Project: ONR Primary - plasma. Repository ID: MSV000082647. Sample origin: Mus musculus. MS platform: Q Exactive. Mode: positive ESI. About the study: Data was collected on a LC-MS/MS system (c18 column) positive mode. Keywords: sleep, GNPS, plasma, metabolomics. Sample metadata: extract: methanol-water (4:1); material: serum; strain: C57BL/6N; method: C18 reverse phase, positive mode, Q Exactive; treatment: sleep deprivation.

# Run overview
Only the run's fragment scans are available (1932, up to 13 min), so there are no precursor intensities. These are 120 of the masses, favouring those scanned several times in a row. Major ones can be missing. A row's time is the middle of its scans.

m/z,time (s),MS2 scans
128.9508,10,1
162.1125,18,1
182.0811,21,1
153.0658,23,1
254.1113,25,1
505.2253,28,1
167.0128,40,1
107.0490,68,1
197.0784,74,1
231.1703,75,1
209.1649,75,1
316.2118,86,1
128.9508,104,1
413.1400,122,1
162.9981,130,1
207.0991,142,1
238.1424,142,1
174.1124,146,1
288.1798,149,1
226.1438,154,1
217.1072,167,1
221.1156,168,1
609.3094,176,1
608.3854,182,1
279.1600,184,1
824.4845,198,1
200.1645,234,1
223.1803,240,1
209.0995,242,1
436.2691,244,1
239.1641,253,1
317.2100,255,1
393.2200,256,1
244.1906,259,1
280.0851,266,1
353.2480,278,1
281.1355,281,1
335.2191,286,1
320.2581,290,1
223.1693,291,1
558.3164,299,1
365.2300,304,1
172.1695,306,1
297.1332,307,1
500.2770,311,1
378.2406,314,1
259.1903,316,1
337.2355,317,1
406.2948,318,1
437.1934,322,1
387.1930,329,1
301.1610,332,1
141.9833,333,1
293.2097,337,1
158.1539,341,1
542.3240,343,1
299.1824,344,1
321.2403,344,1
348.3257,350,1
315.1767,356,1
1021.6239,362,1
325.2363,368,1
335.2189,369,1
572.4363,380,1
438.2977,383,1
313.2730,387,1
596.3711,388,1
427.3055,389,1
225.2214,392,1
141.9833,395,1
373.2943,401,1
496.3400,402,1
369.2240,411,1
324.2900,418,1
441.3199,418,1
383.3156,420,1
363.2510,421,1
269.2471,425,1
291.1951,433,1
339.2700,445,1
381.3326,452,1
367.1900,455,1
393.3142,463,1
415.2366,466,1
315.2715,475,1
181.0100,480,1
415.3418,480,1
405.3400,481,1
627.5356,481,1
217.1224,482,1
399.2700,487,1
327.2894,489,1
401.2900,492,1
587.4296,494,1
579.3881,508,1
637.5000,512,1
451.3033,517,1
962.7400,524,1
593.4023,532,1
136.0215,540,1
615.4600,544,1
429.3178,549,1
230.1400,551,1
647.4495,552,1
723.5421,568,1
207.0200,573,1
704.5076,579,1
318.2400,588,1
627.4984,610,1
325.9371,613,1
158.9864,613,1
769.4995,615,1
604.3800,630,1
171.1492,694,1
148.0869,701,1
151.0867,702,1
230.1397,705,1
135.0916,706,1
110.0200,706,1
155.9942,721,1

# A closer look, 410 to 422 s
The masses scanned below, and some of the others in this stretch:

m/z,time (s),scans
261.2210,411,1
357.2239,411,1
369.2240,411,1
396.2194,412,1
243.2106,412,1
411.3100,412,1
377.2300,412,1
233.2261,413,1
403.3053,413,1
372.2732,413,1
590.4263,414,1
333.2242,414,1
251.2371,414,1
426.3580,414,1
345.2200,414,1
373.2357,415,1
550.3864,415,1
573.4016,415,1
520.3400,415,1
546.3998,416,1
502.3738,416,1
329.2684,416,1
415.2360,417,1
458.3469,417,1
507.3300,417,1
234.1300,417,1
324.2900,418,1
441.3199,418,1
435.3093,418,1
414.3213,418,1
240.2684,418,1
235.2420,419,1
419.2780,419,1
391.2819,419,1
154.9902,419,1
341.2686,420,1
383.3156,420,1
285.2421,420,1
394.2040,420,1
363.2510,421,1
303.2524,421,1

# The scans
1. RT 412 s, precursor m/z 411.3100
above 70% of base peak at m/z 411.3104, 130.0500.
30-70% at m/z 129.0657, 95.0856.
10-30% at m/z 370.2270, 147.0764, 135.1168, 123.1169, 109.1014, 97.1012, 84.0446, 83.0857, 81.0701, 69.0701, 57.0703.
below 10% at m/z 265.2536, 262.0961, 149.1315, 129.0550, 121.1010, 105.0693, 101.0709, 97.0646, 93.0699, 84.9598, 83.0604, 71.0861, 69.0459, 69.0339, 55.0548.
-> The ion is C24H43O5+. This scan alone may not settle the call. Estimated probability 0.97.
Annotated peaks: 411.3104 = C24H43O5+ precursor | 265.2536 = C18H33O+ loss of C6H10O4 | 149.1315 = C11H17+ | 135.1168 = C10H15+ | 129.0550 = C6H9O3+ | 123.1169 = C9H15+ | 121.1010 = C9H13+ | 109.1014 = C8H13+ | 105.0693 = C8H9+ | 97.1012 = C7H13+ | 97.0646 = C6H9O+ | 95.0856 = C7H11+ | 93.0699 = C7H9+ | 83.0857 = C6H11+ | 81.0701 = C6H9+ | 71.0861 = C5H11+ | 69.0701 = C5H9+ | 69.0339 = C4H5O+ | 57.0703 = C4H9+ | 55.0548 = C4H7+

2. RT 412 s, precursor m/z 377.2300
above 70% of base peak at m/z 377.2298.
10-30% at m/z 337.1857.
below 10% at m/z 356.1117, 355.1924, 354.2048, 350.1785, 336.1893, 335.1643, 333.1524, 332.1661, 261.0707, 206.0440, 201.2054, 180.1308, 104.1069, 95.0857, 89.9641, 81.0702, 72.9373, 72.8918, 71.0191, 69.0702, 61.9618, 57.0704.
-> The ion is C20H34NaO5+. This ion alone may not settle the call.

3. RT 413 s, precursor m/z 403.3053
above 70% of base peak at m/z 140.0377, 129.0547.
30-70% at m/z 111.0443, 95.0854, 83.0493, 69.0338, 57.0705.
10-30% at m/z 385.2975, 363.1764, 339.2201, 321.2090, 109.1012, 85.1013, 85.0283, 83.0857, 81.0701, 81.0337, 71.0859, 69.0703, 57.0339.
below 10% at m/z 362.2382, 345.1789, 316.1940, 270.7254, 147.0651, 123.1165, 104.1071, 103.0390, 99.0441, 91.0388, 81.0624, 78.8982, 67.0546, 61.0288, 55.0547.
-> The ion is C22H43O6+. Estimated probability 1.00. Likely class: Fatty Acyls.
Annotated peaks: 147.0651 = C6H11O4+ | 129.0547 = C6H9O3+ | 123.1165 = C9H15+ | 111.0443 = C6H7O2+ | 109.1012 = C8H13+ | 103.0390 = C4H7O3+ | 99.0441 = C5H7O2+ | 95.0854 = C7H11+ | 91.0388 = C3H7O3+ | 85.1013 = C6H13+ | 85.0283 = C4H5O2+ | 83.0857 = C6H11+ | 83.0493 = C5H7O+ | 81.0701 = C6H9+ | 81.0337 = C5H5O+ | 71.0859 = C5H11+ | 69.0703 = C5H9+ | 69.0338 = C4H5O+ | 67.0546 = C5H7+ | 61.0288 = C2H5O2+ | 57.0705 = C4H9+ | 57.0339 = C3H5O+ | 55.0547 = C4H7+

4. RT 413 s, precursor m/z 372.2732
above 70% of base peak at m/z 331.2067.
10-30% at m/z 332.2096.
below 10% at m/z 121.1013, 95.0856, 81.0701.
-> The ion is C20H38NO5+. This scan alone may not settle the call. Much of the strong signal is not assigned to this ion.

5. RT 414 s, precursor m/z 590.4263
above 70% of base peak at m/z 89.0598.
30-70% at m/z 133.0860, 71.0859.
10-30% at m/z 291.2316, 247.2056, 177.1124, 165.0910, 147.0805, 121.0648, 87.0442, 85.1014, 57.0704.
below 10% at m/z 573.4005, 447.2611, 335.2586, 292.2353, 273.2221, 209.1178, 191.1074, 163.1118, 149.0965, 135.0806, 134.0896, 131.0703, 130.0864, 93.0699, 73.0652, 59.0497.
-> Tentatively CCCCCCCCCc1ccc(OCCOCCOCCOCCOCCOCCOCCOCCO)cc1 or a related isomer (C31H56O9, [M+NH4]+). Estimated probability 0.52. Likely class: Phenol ethers.
Ranked candidates for C31H56O9 [M+NH4]+: CCCCCCCCCc1ccc(OCCOCCOCCOCCOCCOCCOCCOCCO)cc1 (30%) | CCCCCCC(C)(C)c1ccc(OCCOCCOCCOCCOCCOCCOCCOCCO)cc1 (20%) | not listed (50%)
Annotated peaks: 573.4005 = C31H57O9+ loss of NH3 | 291.2316 = C19H31O2+ | 247.2056 = C17H27O+ | 209.1178 = C12H17O3+ | 165.0910 = C10H13O2+ | 147.0805 = C10H11O+ | 131.0703 = C6H11O3+ | 121.0648 = C8H9O+ | 87.0442 = C4H7O2+ | 85.1014 = C6H13+ | 71.0859 = C5H11+ | 57.0704 = C4H9+

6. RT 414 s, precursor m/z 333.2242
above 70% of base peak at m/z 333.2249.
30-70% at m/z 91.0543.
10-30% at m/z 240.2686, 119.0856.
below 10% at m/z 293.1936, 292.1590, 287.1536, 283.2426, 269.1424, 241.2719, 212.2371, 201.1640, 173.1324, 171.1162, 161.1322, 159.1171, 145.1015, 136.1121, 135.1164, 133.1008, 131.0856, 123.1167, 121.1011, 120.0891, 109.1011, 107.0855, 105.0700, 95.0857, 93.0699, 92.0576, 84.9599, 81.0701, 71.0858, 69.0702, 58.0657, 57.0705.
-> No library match. No confident formula. Small ions: 173.1324 C13H17+, 161.1322 C12H17+, 159.1171 C12H15+, 145.1015 C11H13+, 136.1121 C9H14N+, 135.1164 C10H15+, 133.1008 C10H13+, 131.0856 C10H11+, 123.1167 C9H15+, 121.1011 C9H13+, 119.0856 C9H11+, 109.1011 C8H13+, 107.0855 C8H11+, 105.0700 C8H9+, 95.0857 C7H11+, 91.0543 C7H7+, 81.0701 C6H9+, 71.0858 C5H11+, 69.0702 C5H9+, 58.0657 C3H8N+, 57.0705 C4H9+. Possible markers: 91.0543 (benzyl or tropylium).

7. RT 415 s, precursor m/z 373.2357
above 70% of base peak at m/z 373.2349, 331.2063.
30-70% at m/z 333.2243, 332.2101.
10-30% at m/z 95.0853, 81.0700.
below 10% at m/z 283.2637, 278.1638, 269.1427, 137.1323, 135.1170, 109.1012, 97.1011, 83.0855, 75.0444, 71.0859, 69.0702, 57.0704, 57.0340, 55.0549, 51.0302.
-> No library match. No confident formula. Small ions: 95.0853 C7H11+, 81.0700 C6H9+, 69.0702 C5H9+, 57.0340 C3H5O+.

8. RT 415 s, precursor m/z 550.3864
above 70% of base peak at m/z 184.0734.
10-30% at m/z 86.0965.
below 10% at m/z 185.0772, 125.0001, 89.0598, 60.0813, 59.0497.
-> [M+H]+ of LPC 20:1, C28H56NO7P. Estimated probability 0.97.
Annotated peaks: 184.0734 = C5H15NO4P+ | 125.0001 = C2H6O4P+ | 86.0965 = C5H12N+ | 59.0497 = C3H7O+

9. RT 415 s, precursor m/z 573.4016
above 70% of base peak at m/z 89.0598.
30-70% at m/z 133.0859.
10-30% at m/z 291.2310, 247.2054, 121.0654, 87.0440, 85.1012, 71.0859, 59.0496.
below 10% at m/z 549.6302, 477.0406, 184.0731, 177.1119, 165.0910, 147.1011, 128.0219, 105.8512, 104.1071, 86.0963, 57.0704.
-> Comes out with scan 5, and the two masses fit one molecule, C31H56O9, as [M+NH4]+ there and [M+H]+ here. Tentatively CCCCCCCCCc1ccc(OCCOCCOCCOCCOCCOCCOCCOCCO)cc1 or a related isomer (C31H56O9, [M+H]+). Estimated probability 0.53. Likely class: Phenol ethers.
Ranked candidates for C31H56O9 [M+H]+: CCCCCCCCCc1ccc(OCCOCCOCCOCCOCCOCCOCCOCCO)cc1 (36%) | CCCCCCC(C)(C)c1ccc(OCCOCCOCCOCCOCCOCCOCCOCCO)cc1 (4%) | CCCCC(CCCC)c1ccc(OCCOCCOCCOCCOCCOCCOCCOCCO)cc1 (3%) | not listed (57%)
Annotated peaks: 291.2310 = C19H31O2+ | 247.2054 = C17H27O+ | 165.0910 = C10H13O2+ | 147.1011 = C7H15O3+ | 121.0654 = C8H9O+ | 87.0440 = C4H7O2+ | 85.1012 = C6H13+ | 71.0859 = C5H11+ | 59.0496 = C3H7O+ | 57.0704 = C4H9+

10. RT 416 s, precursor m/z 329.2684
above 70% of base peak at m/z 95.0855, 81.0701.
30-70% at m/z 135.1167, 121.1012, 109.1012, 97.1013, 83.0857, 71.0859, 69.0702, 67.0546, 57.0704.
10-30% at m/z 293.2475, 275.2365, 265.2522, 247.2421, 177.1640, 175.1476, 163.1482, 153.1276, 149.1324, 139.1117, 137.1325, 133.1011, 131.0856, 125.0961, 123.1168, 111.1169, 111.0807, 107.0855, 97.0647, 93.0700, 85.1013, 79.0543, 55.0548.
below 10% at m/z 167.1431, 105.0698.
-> Likely Nonadecandioic acid, O=C(O)CCCCCCCCCCCCCCCCCC(=O)O or a close isomer (C19H36O4, [M+H]+). Estimated probability 0.74. Likely class: Fatty Acyls.
Annotated peaks: 293.2475 = C19H33O2+ loss of 2 H2O | 275.2365 = C19H31O+ loss of 3 H2O | 265.2522 = C18H33O+ loss of CH2O2 + H2O | 247.2421 = C18H31+ | 177.1640 = C13H21+ | 175.1476 = C13H19+ | 167.1431 = C11H19O+ loss of C8H18O3 | 163.1482 = C12H19+ | 153.1276 = C10H17O+ loss of C9H20O3 | 149.1324 = C11H17+ | 139.1117 = C9H15O+ loss of C10H22O3 | 137.1325 = C10H17+ loss of C9H20O4 | 135.1167 = C10H15+ | 133.1011 = C10H13+ | 131.0856 = C10H11+ | 125.0961 = C8H13O+ | 123.1168 = C9H15+ | 121.1012 = C9H13+ | 111.1169 = C8H15+ | 111.0807 = C7H11O+ | 109.1012 = C8H13+ | 107.0855 = C8H11+ | 105.0698 = C8H9+ | 97.1013 = C7H13+ | 97.0647 = C6H9O+ | 95.0855 = C7H11+ | 93.0700 = C7H9+ | 85.1013 = C6H13+ | 83.0857 = C6H11+ | 81.0701 = C6H9+ | 79.0543 = C6H7+ | 71.0859 = C5H11+ | 69.0702 = C5H9+ | 67.0546 = C5H7+ | 57.0704 = C4H9+ | 55.0548 = C4H7+

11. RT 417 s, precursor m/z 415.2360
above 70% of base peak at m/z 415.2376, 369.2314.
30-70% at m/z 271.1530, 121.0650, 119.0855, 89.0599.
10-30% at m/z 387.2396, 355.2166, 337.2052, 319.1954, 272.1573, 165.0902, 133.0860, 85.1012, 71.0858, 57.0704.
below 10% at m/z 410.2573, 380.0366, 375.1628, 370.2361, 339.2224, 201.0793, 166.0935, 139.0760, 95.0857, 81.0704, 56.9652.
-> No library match. No confident formula. Precursor loses CH2O2 to 369.2314. Small ions: 133.0860 C6H13O3+, 121.0650 C8H9O+, 119.0855 C9H11+, 89.0599 C4H9O2+, 85.1012 C6H13+, 71.0858 C5H11+, 57.0704 C4H9+. Possible markers: 133.0860 (polyethylene glycol unit), 89.0599 (polyethylene glycol unit).

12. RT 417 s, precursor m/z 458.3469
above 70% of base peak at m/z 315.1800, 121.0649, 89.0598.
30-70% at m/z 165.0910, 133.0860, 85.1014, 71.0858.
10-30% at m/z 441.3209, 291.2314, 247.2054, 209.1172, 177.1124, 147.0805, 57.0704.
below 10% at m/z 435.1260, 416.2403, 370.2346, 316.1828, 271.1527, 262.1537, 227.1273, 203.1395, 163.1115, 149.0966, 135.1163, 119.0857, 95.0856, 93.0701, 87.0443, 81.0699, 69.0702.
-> Likely formula C25H44O6 ([M+NH4]+, ion C25H48NO6+). Estimated probability 0.98. Likely class: Benzene and substituted derivatives.
Ranked candidates for C25H44O6 [M+NH4]+: CCCCCCC(C)(C)c1ccc(OCCOCCOCCOCCOCCO)cc1 (28%) | CCCCCCCCCc1ccc(OCCOCCOCCOCCOCCO)cc1 (14%) | not listed (58%)
Annotated peaks: 441.3209 = C25H45O6+ loss of NH3 | 315.1800 = C16H27O6+ loss of C9H21N | 247.2054 = C17H27O+ | 209.1172 = C12H17O3+ | 165.0910 = C10H13O2+ | 163.1115 = C11H15O+ | 147.0805 = C10H11O+ | 121.0649 = C8H9O+ | 93.0701 = C7H9+ | 85.1014 = C6H13+ | 71.0858 = C5H11+ | 57.0704 = C4H9+

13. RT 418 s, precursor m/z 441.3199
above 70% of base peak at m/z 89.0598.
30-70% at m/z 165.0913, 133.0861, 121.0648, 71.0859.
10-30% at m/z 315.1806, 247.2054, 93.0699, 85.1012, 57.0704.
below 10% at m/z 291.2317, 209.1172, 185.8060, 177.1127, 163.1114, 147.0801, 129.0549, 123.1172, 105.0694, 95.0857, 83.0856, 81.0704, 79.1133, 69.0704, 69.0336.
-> Elutes with scan 12, and together they fit one molecule, C25H44O6, as [M+NH4]+ there and [M+H]+ here. Tentatively CCCCCCCCCc1ccc(OCCOCCOCCOCCOCCO)cc1 or a related isomer (C25H44O6, [M+H]+). Estimated probability 0.52.
Ranked candidates for C25H44O6 [M+H]+: CCCCCCCCCc1ccc(OCCOCCOCCOCCOCCO)cc1 (28%) | CCCCCCC(C)(C)c1ccc(OCCOCCOCCOCCOCCO)cc1 (14%) | not listed (58%)
Annotated peaks: 315.1806 = C16H27O6+ loss of C9H18 | 291.2317 = C19H31O2+ loss of C6H14O4 | 247.2054 = C17H27O+ loss of C8H18O5 | 209.1172 = C12H17O3+ | 165.0913 = C10H13O2+ | 163.1114 = C11H15O+ | 147.0801 = C10H11O+ | 129.0549 = C6H9O3+ | 121.0648 = C8H9O+ | 93.0699 = C7H9+ | 85.1012 = C6H13+ | 83.0856 = C6H11+ | 71.0859 = C5H11+ | 69.0704 = C5H9+ | 57.0704 = C4H9+

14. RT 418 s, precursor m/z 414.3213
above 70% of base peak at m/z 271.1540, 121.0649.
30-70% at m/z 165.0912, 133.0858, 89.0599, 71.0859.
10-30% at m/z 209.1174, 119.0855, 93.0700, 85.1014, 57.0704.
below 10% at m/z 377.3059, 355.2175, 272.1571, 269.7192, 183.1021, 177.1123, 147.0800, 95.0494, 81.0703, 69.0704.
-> Tentatively nonoxynol 4, CCCCCCCCCc1ccc(OCCOCCOCCOCCO)cc1 or a related isomer (C23H40O5, [M+NH4]+). Estimated probability 0.51.
Annotated peaks: 271.1540 = C14H23O5+ loss of C9H21N | 209.1174 = C12H17O3+ | 165.0912 = C10H13O2+ | 121.0649 = C8H9O+ | 119.0855 = C9H11+ | 93.0700 = C7H9+ | 85.1014 = C6H13+ | 71.0859 = C5H11+ | 57.0704 = C4H9+

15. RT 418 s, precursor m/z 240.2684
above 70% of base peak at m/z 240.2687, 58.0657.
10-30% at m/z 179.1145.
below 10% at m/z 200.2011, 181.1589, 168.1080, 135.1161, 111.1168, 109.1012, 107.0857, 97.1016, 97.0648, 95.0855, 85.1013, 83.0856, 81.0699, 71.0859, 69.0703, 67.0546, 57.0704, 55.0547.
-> The ion is C16H34N+. Estimated probability 1.00.
Annotated peaks: 240.2687 = C16H34N+ precursor | 97.1016 = C7H13+ loss of C9H21N | 95.0855 = C7H11+ | 83.0856 = C6H11+ loss of C10H23N | 81.0699 = C6H9+ | 71.0859 = C5H11+ loss of C11H23N | 69.0703 = C5H9+ loss of C11H25N | 58.0657 = C3H8N+ loss of C13H26 | 57.0704 = C4H9+ loss of C12H25N | 55.0547 = C4H7+ loss of C12H27N

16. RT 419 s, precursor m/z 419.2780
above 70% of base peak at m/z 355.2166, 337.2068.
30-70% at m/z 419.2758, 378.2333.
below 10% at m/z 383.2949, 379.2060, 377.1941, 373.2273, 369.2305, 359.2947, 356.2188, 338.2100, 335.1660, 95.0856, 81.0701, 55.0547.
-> Appears at about the same time as scan 14, and the two masses fit one molecule, C23H40O5, as [M+NH4]+ there and [M+Na]+ here. So this ion is probably C23H40NaO5+.

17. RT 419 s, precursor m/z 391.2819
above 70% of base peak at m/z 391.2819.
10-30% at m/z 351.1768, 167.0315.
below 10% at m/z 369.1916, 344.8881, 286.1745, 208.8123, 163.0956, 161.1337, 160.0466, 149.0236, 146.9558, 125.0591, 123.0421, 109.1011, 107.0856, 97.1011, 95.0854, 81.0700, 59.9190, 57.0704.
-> Tentative composition C22H40NaO4+. Estimated probability 0.55.
Annotated peaks: 391.2819 = C22H40NaO4+ precursor | 167.0315 = C6H8NaO4+ | 163.0956 = C7H15O4+ | 125.0591 = C7H9O2+ | 123.0421 = C5H8NaO2+ | 109.1011 = C8H13+ | 107.0856 = C8H11+ | 97.1011 = C7H13+ | 95.0854 = C7H11+ | 81.0700 = C6H9+ | 57.0704 = C4H9+

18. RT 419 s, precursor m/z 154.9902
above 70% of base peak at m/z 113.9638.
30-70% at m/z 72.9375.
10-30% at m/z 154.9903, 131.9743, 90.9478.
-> Likely inorganic or metal-containing ion. Estimated probability 0.80.

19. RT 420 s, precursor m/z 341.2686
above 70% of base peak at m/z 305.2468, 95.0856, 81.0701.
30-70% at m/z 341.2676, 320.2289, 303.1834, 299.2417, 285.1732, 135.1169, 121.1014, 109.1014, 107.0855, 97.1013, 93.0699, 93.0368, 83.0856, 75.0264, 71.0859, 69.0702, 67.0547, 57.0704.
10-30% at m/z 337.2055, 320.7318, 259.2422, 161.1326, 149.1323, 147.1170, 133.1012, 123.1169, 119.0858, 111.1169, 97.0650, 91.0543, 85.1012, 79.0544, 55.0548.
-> The ion is C20H37O4+. Estimated probability 1.00.
Annotated peaks: 341.2676 = C20H37O4+ precursor | 305.2468 = C20H33O2+ loss of 2 H2O | 259.2422 = C19H31+ | 161.1326 = C12H17+ | 149.1323 = C11H17+ loss of C9H20O4 | 147.1170 = C11H15+ | 135.1169 = C10H15+ | 133.1012 = C10H13+ | 123.1169 = C9H15+ | 121.1014 = C9H13+ | 119.0858 = C9H11+ | 111.1169 = C8H15+ | 109.1014 = C8H13+ | 107.0855 = C8H11+ | 97.1013 = C7H13+ | 97.0650 = C6H9O+ | 95.0856 = C7H11+ | 93.0699 = C7H9+ | 91.0543 = C7H7+ | 85.1012 = C6H13+ | 83.0856 = C6H11+ | 81.0701 = C6H9+ | 79.0544 = C6H7+ | 71.0859 = C5H11+ | 69.0702 = C5H9+ | 67.0547 = C5H7+ | 57.0704 = C4H9+ | 55.0548 = C4H7+

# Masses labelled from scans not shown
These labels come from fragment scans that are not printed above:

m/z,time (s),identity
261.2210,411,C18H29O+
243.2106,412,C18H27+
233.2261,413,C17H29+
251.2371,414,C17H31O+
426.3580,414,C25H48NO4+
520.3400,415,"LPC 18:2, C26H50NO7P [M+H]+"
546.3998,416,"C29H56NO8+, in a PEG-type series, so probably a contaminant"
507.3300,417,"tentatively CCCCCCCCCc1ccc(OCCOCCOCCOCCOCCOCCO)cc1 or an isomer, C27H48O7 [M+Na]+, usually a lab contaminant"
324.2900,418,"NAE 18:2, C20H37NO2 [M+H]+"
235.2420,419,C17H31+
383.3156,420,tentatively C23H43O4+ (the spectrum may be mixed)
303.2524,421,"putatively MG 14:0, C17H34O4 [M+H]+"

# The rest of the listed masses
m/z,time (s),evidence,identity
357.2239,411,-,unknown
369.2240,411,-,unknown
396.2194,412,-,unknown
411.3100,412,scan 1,probably C24H43O5+
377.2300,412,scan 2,probably C20H34NaO5+
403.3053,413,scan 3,C22H43O6+
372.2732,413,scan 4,probably C20H38NO5+ (the spectrum may be mixed)
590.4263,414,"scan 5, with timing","probably [M+NH4]+ of the molecule that gives 573.4016 (tentatively CCCCCCCCCc1ccc(OCCOCCOCCOCCOCCOCCOCCOCCO)cc1 or an isomer), usually a lab contaminant"
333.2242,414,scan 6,unknown
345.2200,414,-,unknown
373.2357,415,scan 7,unknown
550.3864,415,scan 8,"LPC 20:1, C28H56NO7P [M+H]+"
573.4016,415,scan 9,"tentatively CCCCCCCCCc1ccc(OCCOCCOCCOCCOCCOCCOCCOCCO)cc1 or an isomer, C31H56O9 [M+H]+, usually a lab contaminant"
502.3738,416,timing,"probably [M+NH4]+ of the molecule that gives 507.3300 (tentatively CCCCCCCCCc1ccc(OCCOCCOCCOCCOCCOCCO)cc1 or an isomer), usually a lab contaminant"
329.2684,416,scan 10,"likely Nonadecandioic acid or an isomer, C19H36O4 [M+H]+"
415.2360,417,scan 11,unknown
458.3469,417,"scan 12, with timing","probably [M+NH4]+ of the molecule that gives 441.3199 (tentatively CCCCCCCCCc1ccc(OCCOCCOCCOCCOCCO)cc1 or an isomer), usually a lab contaminant"
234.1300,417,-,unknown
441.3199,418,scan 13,"tentatively CCCCCCCCCc1ccc(OCCOCCOCCOCCOCCO)cc1 or an isomer, C25H44O6 [M+H]+, usually a lab contaminant"
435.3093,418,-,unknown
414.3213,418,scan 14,"tentatively nonoxynol 4 or an isomer, C23H40O5 [M+NH4]+, usually a lab contaminant"
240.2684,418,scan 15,C16H34N+
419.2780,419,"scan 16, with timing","probably [M+Na]+ of the molecule that gives 414.3213 (tentatively nonoxynol 4 or an isomer), usually a lab contaminant"
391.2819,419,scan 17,tentatively C22H40NaO4+
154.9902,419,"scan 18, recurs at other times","probably an inorganic or metal-containing ion (perhaps background, or a peak's tail)"
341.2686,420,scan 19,C20H37O4+
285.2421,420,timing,probably [M+H-H2O]+ of the molecule that gives 303.2524 (putatively MG 14:0)
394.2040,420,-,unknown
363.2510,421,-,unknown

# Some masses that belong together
- At 415 s, 2 masses probably come from one molecule, tentatively CCCCCCCCCc1ccc(OCCOCCOCCOCCOCCOCCOCCOCCO)cc1 or an isomer (C31H56O9), usually a lab contaminant: 573.4016 [M+H]+ and 590.4263 [M+NH4]+.
- At 417 s, 2 masses probably come from one molecule, tentatively CCCCCCCCCc1ccc(OCCOCCOCCOCCOCCOCCO)cc1 or an isomer (C27H48O7), usually a lab contaminant: 507.3300 [M+Na]+ and 502.3738 [M+NH4]+.
- At 418 s, 2 masses probably come from one molecule, tentatively CCCCCCCCCc1ccc(OCCOCCOCCOCCOCCO)cc1 or an isomer (C25H44O6), usually a lab contaminant: 441.3199 [M+H]+ and 458.3469 [M+NH4]+.
- At 418 s, 2 masses probably come from one molecule, tentatively nonoxynol 4 or an isomer (C23H40O5), usually a lab contaminant: 414.3213 [M+NH4]+ and 419.2780 [M+Na]+.
- At 421 s, 2 masses probably come from one molecule, putatively MG 14:0 (C17H34O4): 303.2524 [M+H]+ and 285.2421 [M+H-H2O]+.